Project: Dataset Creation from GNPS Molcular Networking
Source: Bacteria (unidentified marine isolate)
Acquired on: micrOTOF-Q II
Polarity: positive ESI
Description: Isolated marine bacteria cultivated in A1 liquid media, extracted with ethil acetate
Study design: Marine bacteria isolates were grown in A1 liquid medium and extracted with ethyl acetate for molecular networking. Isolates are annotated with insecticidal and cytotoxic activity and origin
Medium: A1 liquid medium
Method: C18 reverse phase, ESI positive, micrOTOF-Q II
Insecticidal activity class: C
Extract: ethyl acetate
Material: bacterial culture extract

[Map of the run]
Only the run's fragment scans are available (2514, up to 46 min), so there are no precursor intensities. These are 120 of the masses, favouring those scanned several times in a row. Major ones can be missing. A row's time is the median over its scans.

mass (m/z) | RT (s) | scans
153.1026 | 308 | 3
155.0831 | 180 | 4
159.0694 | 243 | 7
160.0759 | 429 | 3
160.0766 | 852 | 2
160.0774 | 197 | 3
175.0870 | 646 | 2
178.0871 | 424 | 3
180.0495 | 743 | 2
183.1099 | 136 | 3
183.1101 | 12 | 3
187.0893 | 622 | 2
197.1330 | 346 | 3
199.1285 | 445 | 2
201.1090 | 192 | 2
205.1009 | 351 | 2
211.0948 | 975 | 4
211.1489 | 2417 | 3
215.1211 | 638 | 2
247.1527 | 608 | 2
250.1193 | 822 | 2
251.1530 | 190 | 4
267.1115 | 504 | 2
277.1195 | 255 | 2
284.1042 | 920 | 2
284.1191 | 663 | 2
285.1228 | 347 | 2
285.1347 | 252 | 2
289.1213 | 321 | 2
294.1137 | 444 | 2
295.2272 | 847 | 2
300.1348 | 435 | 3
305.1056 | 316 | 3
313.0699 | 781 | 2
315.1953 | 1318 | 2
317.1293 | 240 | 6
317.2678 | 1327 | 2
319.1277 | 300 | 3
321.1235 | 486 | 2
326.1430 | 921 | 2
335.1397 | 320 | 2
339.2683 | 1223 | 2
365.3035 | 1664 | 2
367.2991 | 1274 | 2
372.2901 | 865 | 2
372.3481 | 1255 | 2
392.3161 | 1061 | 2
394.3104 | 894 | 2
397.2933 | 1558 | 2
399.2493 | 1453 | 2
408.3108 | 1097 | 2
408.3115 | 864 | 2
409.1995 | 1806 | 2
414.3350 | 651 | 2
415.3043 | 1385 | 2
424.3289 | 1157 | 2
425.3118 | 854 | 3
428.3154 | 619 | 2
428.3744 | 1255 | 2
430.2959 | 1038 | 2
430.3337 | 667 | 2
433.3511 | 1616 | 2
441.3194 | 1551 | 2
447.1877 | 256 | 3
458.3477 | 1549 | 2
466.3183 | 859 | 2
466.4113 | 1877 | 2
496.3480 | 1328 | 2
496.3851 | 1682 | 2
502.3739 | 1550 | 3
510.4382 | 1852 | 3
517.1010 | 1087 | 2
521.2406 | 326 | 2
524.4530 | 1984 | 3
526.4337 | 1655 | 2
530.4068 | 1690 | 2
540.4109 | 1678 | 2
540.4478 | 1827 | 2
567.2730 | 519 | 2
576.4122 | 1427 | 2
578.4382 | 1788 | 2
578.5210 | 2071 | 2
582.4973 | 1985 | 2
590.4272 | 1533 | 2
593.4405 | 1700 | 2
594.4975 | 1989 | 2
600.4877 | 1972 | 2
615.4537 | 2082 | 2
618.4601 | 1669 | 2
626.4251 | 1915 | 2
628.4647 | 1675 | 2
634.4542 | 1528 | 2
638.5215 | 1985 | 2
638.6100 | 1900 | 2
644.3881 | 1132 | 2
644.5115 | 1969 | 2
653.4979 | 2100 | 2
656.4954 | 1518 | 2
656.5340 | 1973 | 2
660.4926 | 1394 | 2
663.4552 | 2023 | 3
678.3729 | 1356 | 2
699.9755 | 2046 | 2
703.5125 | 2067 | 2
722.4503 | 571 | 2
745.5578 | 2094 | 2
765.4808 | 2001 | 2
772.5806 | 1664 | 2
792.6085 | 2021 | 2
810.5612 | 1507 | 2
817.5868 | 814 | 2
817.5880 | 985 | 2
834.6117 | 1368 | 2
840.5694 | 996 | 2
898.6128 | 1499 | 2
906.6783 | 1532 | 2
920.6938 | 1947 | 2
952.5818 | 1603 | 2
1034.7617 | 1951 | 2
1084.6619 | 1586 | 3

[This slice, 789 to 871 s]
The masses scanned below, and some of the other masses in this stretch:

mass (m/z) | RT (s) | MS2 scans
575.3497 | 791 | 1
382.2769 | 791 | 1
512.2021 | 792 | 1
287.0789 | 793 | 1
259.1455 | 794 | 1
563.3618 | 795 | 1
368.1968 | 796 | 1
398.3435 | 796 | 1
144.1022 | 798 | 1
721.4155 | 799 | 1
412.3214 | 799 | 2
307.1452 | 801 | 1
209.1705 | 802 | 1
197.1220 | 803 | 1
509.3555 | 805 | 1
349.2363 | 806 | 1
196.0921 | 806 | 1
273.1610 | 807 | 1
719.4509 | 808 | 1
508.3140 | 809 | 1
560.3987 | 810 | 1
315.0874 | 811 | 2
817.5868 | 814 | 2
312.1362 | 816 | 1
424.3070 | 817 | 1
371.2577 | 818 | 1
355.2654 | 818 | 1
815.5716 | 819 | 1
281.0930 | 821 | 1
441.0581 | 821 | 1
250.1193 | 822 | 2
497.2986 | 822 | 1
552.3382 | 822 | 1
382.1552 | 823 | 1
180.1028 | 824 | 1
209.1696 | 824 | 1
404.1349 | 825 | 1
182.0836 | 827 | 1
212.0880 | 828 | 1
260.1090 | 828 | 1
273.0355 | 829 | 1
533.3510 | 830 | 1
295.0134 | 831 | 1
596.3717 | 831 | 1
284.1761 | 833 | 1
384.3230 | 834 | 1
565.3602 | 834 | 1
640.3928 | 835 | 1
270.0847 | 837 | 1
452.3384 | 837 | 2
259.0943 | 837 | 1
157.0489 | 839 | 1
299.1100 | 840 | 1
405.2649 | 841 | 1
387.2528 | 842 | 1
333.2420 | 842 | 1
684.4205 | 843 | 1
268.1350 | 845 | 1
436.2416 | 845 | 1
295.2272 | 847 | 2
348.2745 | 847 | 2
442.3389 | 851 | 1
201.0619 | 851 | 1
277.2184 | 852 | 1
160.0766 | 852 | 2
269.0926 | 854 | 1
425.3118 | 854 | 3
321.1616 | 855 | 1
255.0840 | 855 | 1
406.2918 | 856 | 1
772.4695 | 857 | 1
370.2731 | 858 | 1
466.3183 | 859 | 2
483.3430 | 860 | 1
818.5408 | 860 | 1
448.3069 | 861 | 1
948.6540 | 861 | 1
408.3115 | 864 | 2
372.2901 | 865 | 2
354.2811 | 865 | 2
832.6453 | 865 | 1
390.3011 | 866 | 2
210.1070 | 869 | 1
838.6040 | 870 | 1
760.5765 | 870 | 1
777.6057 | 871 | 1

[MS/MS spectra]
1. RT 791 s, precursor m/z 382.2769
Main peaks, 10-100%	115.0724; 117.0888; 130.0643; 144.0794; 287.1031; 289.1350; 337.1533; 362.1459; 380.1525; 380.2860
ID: Low-mass fragments fit 130.0643 C9H8N+. Commonly read as 130.0643 (indole methylene), though other structures fit.

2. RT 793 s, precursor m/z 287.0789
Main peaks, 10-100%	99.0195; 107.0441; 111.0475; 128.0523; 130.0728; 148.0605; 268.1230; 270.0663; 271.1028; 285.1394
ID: No confident match or formula.

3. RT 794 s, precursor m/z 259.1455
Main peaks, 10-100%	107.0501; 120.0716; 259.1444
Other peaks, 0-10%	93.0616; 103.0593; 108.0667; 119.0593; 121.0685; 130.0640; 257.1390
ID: Ion formula probably C15H19N2O2+.

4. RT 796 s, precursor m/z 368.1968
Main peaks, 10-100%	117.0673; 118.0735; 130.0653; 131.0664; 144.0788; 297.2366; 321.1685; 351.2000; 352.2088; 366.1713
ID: Low-mass fragments fit 130.0653 C9H8N+. Commonly read as 130.0653 (indole methylene), though other structures fit.

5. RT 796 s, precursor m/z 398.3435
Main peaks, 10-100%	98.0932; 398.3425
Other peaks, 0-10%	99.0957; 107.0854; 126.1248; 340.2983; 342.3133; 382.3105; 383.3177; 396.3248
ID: Ion formula C27H44NO+; adduct and structure open.

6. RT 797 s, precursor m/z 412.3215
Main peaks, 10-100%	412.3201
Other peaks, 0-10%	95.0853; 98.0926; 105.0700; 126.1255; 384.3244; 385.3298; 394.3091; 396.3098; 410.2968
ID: Ion formula C27H42NO2+; adduct and structure open. A better scan would help confirm this.

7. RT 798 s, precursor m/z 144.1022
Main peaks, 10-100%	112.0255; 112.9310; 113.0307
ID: Ion formula C7H14NO2+; adduct and structure open. Some main peaks are unassigned, so the spectrum may be mixed.

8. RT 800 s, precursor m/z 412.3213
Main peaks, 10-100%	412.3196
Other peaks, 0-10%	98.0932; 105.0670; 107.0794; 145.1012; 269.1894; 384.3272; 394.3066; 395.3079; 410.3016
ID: Ion formula C27H42NO2+; adduct and structure open. Confidence 0.96.
Fragment ions:
- 145.1012: C11H13+
- 269.1894: C19H25O+ loss of C8H17NO
- 384.3272: C26H42NO+ loss of CO
- 394.3066: C27H40NO+ loss of H2O
- 412.3196: precursor

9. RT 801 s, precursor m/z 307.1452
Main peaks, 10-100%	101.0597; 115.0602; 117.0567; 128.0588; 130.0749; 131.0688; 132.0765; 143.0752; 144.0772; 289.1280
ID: Ion formula probably C19H19N2O2+. Some main peaks are unassigned, so the spectrum may be mixed.

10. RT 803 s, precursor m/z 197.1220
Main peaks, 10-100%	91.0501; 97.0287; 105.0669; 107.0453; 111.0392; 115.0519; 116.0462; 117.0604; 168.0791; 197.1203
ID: Unknown.

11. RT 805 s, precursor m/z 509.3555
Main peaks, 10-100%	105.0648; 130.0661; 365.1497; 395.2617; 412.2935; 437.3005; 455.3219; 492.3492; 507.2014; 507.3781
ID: Mass differences fit 3 H2O to 455.3219. Low-mass fragments fit 105.0648 C3H9N2O2+.

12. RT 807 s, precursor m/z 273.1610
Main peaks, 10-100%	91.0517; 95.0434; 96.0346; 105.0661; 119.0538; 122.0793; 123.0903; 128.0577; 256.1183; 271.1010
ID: Ion formula C16H21N2O2+; adduct and structure open. A better scan would help confirm this.

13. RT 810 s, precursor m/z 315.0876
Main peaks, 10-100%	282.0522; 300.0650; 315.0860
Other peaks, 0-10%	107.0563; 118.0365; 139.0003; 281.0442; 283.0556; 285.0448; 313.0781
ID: C17H15O6+; most likely C17H14O6 as [M+H]+. No structure assigned.

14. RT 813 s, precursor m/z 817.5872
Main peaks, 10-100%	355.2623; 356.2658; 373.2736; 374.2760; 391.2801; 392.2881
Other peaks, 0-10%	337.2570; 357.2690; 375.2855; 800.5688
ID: Ion formula C48H81O10+; adduct and structure open. Confidence 1.00. Likely class: Steroids and steroid derivatives.
Fragment ions:
- 337.2570: C17H37O6+
- 355.2623: C24H35O2+
- 373.2736: C24H37O3+
- 375.2855: C24H39O3+
- 391.2801: C24H39O4+

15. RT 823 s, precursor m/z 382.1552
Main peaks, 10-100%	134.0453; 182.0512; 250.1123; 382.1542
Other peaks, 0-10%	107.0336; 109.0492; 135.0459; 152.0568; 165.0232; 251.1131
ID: Likely CSc1nc(NCC=C(C)C)c2ncn(C3OC(CO)C(O)C3O)c2n1 (C16H23N5O4S, [M+H]+). Confidence 0.73. Likely class: Purine nucleosides.
Fragment ions:
- 152.0568: C5H6N5O+
- 382.1542: precursor
Structure candidates for C16H23N5O4S [M+H]+, most likely first:
- CSc1nc(NCC=C(C)C)c2ncn(C3OC(CO)C(O)C3O)c2n1 0.73
- other 0.27

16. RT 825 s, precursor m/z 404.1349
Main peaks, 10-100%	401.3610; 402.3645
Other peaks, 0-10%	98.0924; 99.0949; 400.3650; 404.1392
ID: Comes out with scan 15, and together they fit one molecule, C16H23N5O4S, as [M+H]+ there and [M+Na]+ here. The ion is then C16H23N5NaO4S+.

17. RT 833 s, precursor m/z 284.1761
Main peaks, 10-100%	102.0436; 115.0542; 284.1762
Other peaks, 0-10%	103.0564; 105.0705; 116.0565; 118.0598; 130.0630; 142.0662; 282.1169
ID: Low-mass fragments fit 115.0542 C9H7+, 105.0705 C8H9+.

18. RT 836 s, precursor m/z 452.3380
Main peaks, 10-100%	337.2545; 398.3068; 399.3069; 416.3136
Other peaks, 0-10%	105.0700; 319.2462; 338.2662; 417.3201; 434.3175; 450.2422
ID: C26H46NO5+; most likely C26H45NO5 as [M+H]+. No structure assigned. Confidence 0.95. Likely class: Steroids and steroid derivatives.
Fragment ions:
- 105.0700: C8H9+
- 319.2462: C17H35O5+ loss of C9H11N
- 338.2662: C20H36NO3+ loss of C6H10O2
- 398.3068: C26H40NO2+ loss of 3 H2O
- 399.3069: C23H43O5+ loss of C3H3N
- 416.3136: C26H42NO3+ loss of 2 H2O

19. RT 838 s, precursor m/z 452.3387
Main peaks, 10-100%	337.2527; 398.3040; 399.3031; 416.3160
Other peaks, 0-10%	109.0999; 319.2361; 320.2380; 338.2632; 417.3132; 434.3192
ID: C26H46NO5+; most likely C26H45NO5 as [M+H]+. No structure assigned. Confidence 0.96. Likely class: Steroids and steroid derivatives.
Fragment ions:
- 320.2380: C23H30N+
- 337.2527: C24H33O+
- 398.3040: C26H40NO2+ loss of 3 H2O
- 416.3160: C26H42NO3+ loss of 2 H2O

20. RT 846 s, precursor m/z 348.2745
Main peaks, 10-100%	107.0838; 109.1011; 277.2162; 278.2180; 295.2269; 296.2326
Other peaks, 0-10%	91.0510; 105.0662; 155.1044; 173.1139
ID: C18H38NO5+; most likely C18H34O5 as [M+NH4]+. No structure assigned. Confidence 0.97.
Fragment ions:
- 107.0838: C8H11+
- 109.1011: C8H13+
- 277.2162: C18H29O2+
- 295.2269: C18H31O3+ loss of 2 H2O + NH3

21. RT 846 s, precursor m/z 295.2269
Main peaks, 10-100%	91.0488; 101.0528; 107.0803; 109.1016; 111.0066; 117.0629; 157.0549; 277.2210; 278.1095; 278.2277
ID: Low-mass fragments fit 109.1016 C8H13+.

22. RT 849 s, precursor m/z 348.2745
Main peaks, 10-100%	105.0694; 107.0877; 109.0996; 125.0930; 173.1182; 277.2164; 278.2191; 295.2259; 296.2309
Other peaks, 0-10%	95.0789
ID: C18H38NO5+; most likely C18H34O5 as [M+NH4]+. No structure assigned. Confidence 0.96.
Fragment ions:
- 105.0694: C8H9+
- 109.0996: C8H13+
- 277.2164: C18H29O2+
- 295.2259: C18H31O3+ loss of 2 H2O + NH3

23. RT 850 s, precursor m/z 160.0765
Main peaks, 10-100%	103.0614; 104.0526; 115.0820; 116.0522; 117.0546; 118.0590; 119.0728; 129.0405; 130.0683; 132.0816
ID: C10H10NO+; most likely C10H9NO as [M+H]+. No structure assigned. Some main peaks are unassigned, so the spectrum may be mixed.

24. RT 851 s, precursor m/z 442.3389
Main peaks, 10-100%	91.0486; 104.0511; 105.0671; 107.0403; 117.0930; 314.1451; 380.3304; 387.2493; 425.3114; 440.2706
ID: Unassigned.

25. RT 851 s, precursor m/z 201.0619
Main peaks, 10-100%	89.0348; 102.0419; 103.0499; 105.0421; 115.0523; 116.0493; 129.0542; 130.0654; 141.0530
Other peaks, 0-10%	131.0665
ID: Low-mass fragments fit 130.0654 C9H8N+, 116.0493 C8H6N+. Commonly read as 130.0654 (indole methylene), though other structures fit.

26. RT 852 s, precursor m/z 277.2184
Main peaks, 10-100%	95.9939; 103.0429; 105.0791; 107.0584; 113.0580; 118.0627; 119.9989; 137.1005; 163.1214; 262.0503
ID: Ion formula probably C18H29O2+. Possibly formed in the source. Some main peaks are unassigned, so the spectrum may be mixed.

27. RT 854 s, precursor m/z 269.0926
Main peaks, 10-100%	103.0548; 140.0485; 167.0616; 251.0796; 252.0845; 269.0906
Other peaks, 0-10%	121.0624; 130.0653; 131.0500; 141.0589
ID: Ion formula probably C15H13N2O3+. Confidence 0.60.
Fragment ions:
- 103.0548: C8H7+ loss of C7H6N2O3
- 130.0653: C9H8N+ loss of C6H5NO3
- 140.0485: C10H6N+ loss of C5H7NO3
- 251.0796: C15H11N2O2+ loss of H2O
- 269.0906: precursor

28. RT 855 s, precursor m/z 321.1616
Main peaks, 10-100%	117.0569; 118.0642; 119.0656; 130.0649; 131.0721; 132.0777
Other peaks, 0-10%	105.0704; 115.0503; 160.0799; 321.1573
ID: C20H21N2O2+; most likely C20H20N2O2 as [M+H]+. No structure assigned. Confidence 0.75.
Fragment ions:
- 105.0704: C8H9+
- 115.0503: C4H7N2O2+
- 118.0642: C8H8N+
- 130.0649: C9H8N+ loss of C11H13NO2
- 321.1573: precursor

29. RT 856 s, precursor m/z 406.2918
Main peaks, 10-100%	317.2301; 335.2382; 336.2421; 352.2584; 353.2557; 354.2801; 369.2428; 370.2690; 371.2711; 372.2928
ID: Mass differences fit 2 H2O to 370.2690, 3 H2O to 352.2584.

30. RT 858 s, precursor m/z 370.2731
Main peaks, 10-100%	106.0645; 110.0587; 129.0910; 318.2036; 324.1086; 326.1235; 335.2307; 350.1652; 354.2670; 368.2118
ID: Ion formula probably C24H36NO2+. A better scan would help confirm this. Some main peaks are unassigned, so the spectrum may be mixed.

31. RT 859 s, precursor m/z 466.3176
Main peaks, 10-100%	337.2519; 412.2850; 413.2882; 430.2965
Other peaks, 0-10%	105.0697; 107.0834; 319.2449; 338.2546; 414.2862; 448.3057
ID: Level 3: C26H43NO6 | [M+H]+ | glycocholic acid or isomer | OC1CCC2(C)C(C1)CC(O)C1C2CC(O)C2(C)C(C(C)CCC(=O)NCC(=O)O)CCC12.
Fragment ions:
- 319.2449: C17H35O5+ loss of C9H9NO
- 337.2519: C24H33O+
- 412.2850: C26H38NO3+ loss of 3 H2O
- 430.2965: C26H40NO4+ loss of 2 H2O
- 448.3057: C26H42NO5+ loss of H2O

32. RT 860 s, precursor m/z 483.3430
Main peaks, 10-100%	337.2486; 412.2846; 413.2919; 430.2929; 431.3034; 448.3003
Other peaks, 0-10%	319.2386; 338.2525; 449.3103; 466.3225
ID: Elutes with scan 31, and the two masses fit one molecule, C26H43NO6, as [M+H]+ there and [M+NH4]+ here. glycocholic acid, CC(CCC(=O)NCC(=O)O)C1CCC2C3C(O)CC4CC(O)CCC4(C)C3CC(O)C12C or a close isomer (C26H43NO6, [M+NH4]+). Confidence 1.00. Likely class: Steroids and steroid derivatives.
Fragment ions:
- 412.2846: C26H38NO3+
- 430.2929: C26H40NO4+ loss of 2 H2O + NH3
- 448.3003: C26H42NO5+ loss of H2O + NH3
Structure candidates for C26H43NO6 [M+NH4]+, most likely first:
- glycocholic acid, CC(CCC(=O)NCC(=O)O)C1CCC2C3C(O)CC4CC(O)CCC4(C)C3CC(O)C12C 0.36
- CC(CCC(=O)NCC(=O)O)C1CCC2C3(O)CCC4CC(O)CCC4(C)C3CC(O)C12C 0.15
- glycohyocholic acid, CC(CCC(=O)NCC(=O)O)C1CCC2C3C(O)C(O)C4CC(O)CCC4(C)C3CCC12C 0.13
- CC(CCC(=O)NCC(=O)O)C1CCC2C3CC(O)C4CC(O)CCC4(C)C3CC(O)C12C 0.12
- other 0.24

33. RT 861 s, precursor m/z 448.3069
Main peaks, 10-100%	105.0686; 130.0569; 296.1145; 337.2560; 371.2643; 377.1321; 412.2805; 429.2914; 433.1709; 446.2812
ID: Ion formula probably C26H42NO5+.

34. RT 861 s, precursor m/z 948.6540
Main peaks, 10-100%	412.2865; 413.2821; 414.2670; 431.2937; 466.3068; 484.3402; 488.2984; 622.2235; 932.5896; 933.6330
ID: Comes out with scan 32, and the two masses fit one molecule, C26H43NO6, as [M+NH4]+ there and [2M+NH4]+ here. glycocholic acid, CC(CCC(=O)NCC(=O)O)C1CCC2C3C(O)CC4CC(O)CCC4(C)C3CC(O)C12C or a close isomer (C26H43NO6, [2M+NH4]+). Confidence 0.91. Likely class: Steroids and steroid derivatives. Another ion of the same compound would help confirm this.
Fragment ions:
- 412.2865: C19H42NO8+
- 414.2670: C18H40NO9+
- 431.2937: C30H39O2+
- 484.3402: C30H46NO4+

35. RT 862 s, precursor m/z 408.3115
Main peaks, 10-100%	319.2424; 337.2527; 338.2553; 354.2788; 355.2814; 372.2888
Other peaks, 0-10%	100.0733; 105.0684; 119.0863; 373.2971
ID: Ion formula C24H42NO4+; adduct and structure open. Confidence 1.00. Likely class: Steroids and steroid derivatives.
Fragment ions:
- 105.0684: C8H9+
- 119.0863: C9H11+
- 319.2424: C24H31+
- 337.2527: C24H33O+
- 354.2788: C24H36NO+ loss of 3 H2O
- 372.2888: C24H38NO2+ loss of 2 H2O

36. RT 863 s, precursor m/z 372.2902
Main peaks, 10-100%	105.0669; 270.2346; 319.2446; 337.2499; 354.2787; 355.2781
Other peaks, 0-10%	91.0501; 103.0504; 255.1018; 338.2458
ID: Ion formula C24H38NO2+; adduct and structure open. Confidence 0.97.
Fragment ions:
- 337.2499: C24H33O+ loss of H2O + NH3
- 338.2458: C23H32NO+
- 354.2787: C24H36NO+ loss of H2O
Structure candidates, most likely first:
- CC(CCC(N)=O)C1CCC2C3C(O)CC4CC(O)CCC4(C)C3CC(O)C12C as [M+H-2H2O]+ 0.23
- CC(CCC(N)=O)C1CCC2=C3CCC4CC(O)CCC4(C)C3CC(O)C21C as [M+H-H2O]+ 0.20
- CC(CCC(N)=O)C1CCC2C3C(=O)CC4CC(O)CCC4(C)C3CCC12C as [M+H-H2O]+ 0.07
- other 0.50

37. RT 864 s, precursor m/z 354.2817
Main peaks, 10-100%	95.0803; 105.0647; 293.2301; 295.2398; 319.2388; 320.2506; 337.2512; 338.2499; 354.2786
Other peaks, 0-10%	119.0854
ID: Ion formula probably C24H36NO+. Confidence 0.83.
Fragment ions:
- 119.0854: C9H11+
- 295.2398: C22H31+ loss of C2H5NO
- 319.2388: C24H31+ loss of H2O + NH3
- 337.2512: C24H33O+ loss of NH3
- 354.2786: precursor

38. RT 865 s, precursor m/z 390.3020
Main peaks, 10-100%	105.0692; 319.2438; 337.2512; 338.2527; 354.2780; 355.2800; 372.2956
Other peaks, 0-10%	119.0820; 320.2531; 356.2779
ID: Ion formula C24H40NO3+; adduct and structure open. Confidence 0.99. Likely class: Steroids and steroid derivatives.
Fragment ions:
- 105.0692: C8H9+
- 337.2512: C24H33O+ loss of 2 H2O + NH3
- 354.2780: C24H36NO+ loss of 2 H2O
Structure candidates, most likely first:
- CC(CCC(N)=O)C1CCC2C3C(O)CC4CC(O)CCC4(C)C3CC(O)C12C as [M+H-H2O]+ 0.23
- CC(CCC(N)=O)C1CCC2C3C(=O)CC4CC(O)CCC4(C)C3CCC12C as [M+H]+ 0.13
- CC(CCC(N)=O)C1CCC2C3C=CC4CC(O)CCC4(C)C3CC(O)C12C as [M+H]+ (in silico) 0.04
- other 0.60

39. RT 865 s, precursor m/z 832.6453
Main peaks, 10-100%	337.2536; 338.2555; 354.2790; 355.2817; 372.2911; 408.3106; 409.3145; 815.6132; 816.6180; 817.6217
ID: Ion formula probably C48H86N3O8+. Another ion of the same compound would help confirm this. Confidence 0.81.
Fragment ions:
- 337.2536: C24H33O+
- 338.2555: C22H32N3+
- 354.2790: C24H36NO+
- 355.2817: C21H39O4+
- 372.2911: C24H38NO2+
- 408.3106: C24H42NO4+
- 409.3145: C21H45O7+
- 815.6132: C48H83N2O8+ loss of NH3

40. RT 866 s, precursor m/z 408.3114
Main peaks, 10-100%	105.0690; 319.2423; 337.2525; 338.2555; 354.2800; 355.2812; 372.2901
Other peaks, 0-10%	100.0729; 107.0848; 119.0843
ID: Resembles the [M+H]+ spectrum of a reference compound (CC(CCC(=O)OCCN)C1CCC2C3C(O)CC4CC(O)CCC4(C)C3CC(O)C12C, m/z 452.3370); the precursor differs by -C2H4O. Likely C24H41NO4, observed as [M+H]+. The link is tentative.
Fragment ions:
- 105.0690: C8H9+
- 107.0848: C8H11+
- 119.0843: C9H11+
- 319.2423: C24H31+
- 337.2525: C24H33O+
- 354.2800: C24H36NO+ loss of 3 H2O
- 372.2901: C24H38NO2+ loss of 2 H2O

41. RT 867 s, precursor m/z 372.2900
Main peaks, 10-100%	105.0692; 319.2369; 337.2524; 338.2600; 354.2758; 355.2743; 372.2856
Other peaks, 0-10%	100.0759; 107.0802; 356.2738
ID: Comes out with scan 40, and together they fit one molecule, C24H41NO4, as [M+H]+ there and [M+H-2H2O]+ here. So this ion is probably C24H38NO2+.
Fragment ions:
- 100.0759: C5H10NO+
- 105.0692: C8H9+
- 337.2524: C24H33O+ loss of H2O + NH3
- 354.2758: C24H36NO+ loss of H2O
- 372.2856: precursor

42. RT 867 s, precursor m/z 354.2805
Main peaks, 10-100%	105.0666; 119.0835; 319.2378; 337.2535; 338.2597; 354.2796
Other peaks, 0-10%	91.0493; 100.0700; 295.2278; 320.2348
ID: Ion formula probably C24H36NO+. Confidence 0.84.
Fragment ions:
- 319.2378: C24H31+ loss of H2O + NH3
- 320.2348: C23H30N+
- 337.2535: C24H33O+ loss of NH3
- 354.2796: precursor

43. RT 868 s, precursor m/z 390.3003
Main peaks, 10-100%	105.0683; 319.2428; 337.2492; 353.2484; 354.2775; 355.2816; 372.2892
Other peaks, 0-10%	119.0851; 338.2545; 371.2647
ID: Elutes with scan 40, and together they fit one molecule, C24H41NO4, as [M+H]+ there and [M+H-H2O]+ here. That would make the ion C24H40NO3+.
Fragment ions:
- 105.0683: C8H9+
- 119.0851: C9H11+
- 319.2428: C24H31+
- 337.2492: C24H33O+ loss of 2 H2O + NH3
- 354.2775: C24H36NO+ loss of 2 H2O
- 372.2892: C24H38NO2+ loss of H2O

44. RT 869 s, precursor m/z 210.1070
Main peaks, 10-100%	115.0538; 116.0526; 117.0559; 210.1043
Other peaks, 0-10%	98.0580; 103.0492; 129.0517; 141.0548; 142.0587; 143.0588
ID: Candidate ion formulas, none certain: C10H16N3S+, score 0.49.

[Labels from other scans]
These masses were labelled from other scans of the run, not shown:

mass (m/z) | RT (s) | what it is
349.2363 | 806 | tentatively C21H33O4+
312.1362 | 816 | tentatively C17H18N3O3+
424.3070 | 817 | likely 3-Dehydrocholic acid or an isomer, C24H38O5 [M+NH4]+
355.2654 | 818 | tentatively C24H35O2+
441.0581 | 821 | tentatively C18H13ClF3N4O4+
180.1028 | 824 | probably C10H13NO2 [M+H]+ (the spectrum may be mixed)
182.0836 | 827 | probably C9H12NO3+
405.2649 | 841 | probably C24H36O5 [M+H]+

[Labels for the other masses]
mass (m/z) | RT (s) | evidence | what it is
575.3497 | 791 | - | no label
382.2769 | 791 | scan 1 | no label
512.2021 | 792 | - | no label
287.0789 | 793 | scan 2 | no label
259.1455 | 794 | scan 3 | tentatively C15H19N2O2+
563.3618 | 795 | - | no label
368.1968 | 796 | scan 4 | no label
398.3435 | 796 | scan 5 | probably C27H44NO+
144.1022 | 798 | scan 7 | probably C7H14NO2+ (the spectrum may be mixed)
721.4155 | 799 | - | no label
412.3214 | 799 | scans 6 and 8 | probably C27H42NO2+
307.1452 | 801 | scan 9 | tentatively C19H19N2O2+ (the spectrum may be mixed)
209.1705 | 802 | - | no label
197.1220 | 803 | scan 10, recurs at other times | no label (perhaps background, or a peak's tail)
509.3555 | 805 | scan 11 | no label
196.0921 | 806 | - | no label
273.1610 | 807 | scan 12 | probably C16H21N2O2+
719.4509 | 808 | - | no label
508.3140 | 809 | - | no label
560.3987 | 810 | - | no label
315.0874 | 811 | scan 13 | probably C17H14O6 [M+H]+
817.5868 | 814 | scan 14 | C48H81O10+
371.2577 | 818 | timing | probably [M+H-2H2O]+ of the molecule that gives 424.3070 (likely 3-Dehydrocholic acid or an isomer)
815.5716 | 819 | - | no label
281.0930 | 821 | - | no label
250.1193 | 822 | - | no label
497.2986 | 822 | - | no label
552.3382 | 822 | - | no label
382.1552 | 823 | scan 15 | likely CSc1nc(NCC=C(C)C)c2ncn(C3OC(CO)C(O)C3O)c2n1, C16H23N5O4S [M+H]+
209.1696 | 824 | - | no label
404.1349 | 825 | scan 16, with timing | probably [M+Na]+ of the molecule that gives 382.1552 (likely CSc1nc(NCC=C(C)C)c2ncn(C3OC(CO)C(O)C3O)c2n1)
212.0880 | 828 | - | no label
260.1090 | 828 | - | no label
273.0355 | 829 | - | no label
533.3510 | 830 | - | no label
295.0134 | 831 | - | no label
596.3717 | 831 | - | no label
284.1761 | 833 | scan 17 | no label
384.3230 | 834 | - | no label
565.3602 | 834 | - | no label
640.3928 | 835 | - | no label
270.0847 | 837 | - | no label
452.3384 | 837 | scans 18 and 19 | probably C26H45NO5 [M+H]+
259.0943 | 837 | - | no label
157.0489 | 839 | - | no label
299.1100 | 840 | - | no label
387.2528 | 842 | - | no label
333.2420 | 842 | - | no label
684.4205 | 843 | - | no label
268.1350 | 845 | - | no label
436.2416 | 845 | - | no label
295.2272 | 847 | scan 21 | no label
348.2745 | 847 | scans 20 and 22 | probably C18H34O5 [M+NH4]+
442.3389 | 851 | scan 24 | no label
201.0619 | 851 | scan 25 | no label
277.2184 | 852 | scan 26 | tentatively C18H29O2+ (the spectrum may be mixed)
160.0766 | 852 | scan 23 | probably C10H9NO [M+H]+ (the spectrum may be mixed)
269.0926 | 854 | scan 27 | tentatively C15H13N2O3+
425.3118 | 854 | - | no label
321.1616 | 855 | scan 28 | probably C20H20N2O2 [M+H]+
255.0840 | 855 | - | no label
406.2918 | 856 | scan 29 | no label
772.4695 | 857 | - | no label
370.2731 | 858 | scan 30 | tentatively C24H36NO2+ (the spectrum may be mixed)
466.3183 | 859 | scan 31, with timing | probably [M+H]+ of the molecule that gives 483.3430 (glycocholic acid or an isomer)
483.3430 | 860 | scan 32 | glycocholic acid or an isomer, C26H43NO6 [M+NH4]+
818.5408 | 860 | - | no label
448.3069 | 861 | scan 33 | tentatively C26H42NO5+
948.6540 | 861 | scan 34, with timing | probably [2M+NH4]+ of the molecule that gives 483.3430 (glycocholic acid or an isomer)
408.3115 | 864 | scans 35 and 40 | probably C24H41NO4 [M+H]+
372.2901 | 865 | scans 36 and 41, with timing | probably [M+H-2H2O]+ of the molecule that gives 408.3115 (C24H41NO4)
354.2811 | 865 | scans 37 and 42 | tentatively C24H36NO+
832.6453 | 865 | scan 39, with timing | probably [2M+NH4]+ of the molecule that gives 408.3115 (C24H41NO4)
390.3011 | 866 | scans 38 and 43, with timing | probably [M+H-H2O]+ of the molecule that gives 408.3115 (C24H41NO4)
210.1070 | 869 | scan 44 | no label
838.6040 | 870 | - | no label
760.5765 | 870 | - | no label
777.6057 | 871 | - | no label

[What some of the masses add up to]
- At 817 s, 2 masses probably come from one molecule, likely 3-Dehydrocholic acid or an isomer (C24H38O5): 424.3070 [M+NH4]+ and 371.2577 [M+H-2H2O]+.
- At 823 s, 2 masses probably come from one molecule, likely CSc1nc(NCC=C(C)C)c2ncn(C3OC(CO)C(O)C3O)c2n1 (C16H23N5O4S): 382.1552 [M+H]+ and 404.1349 [M+Na]+.
- At 860 s, 3 masses probably come from one molecule, glycocholic acid or an isomer (C26H43NO6): 483.3430 [M+NH4]+, 466.3183 [M+H]+ and 948.6540 [2M+NH4]+.
- At 864 s, 4 masses probably come from one molecule, C24H41NO4: 408.3115 [M+H]+, 390.3011 [M+H-H2O]+, 372.2901 [M+H-2H2O]+ and 832.6453 [2M+NH4]+.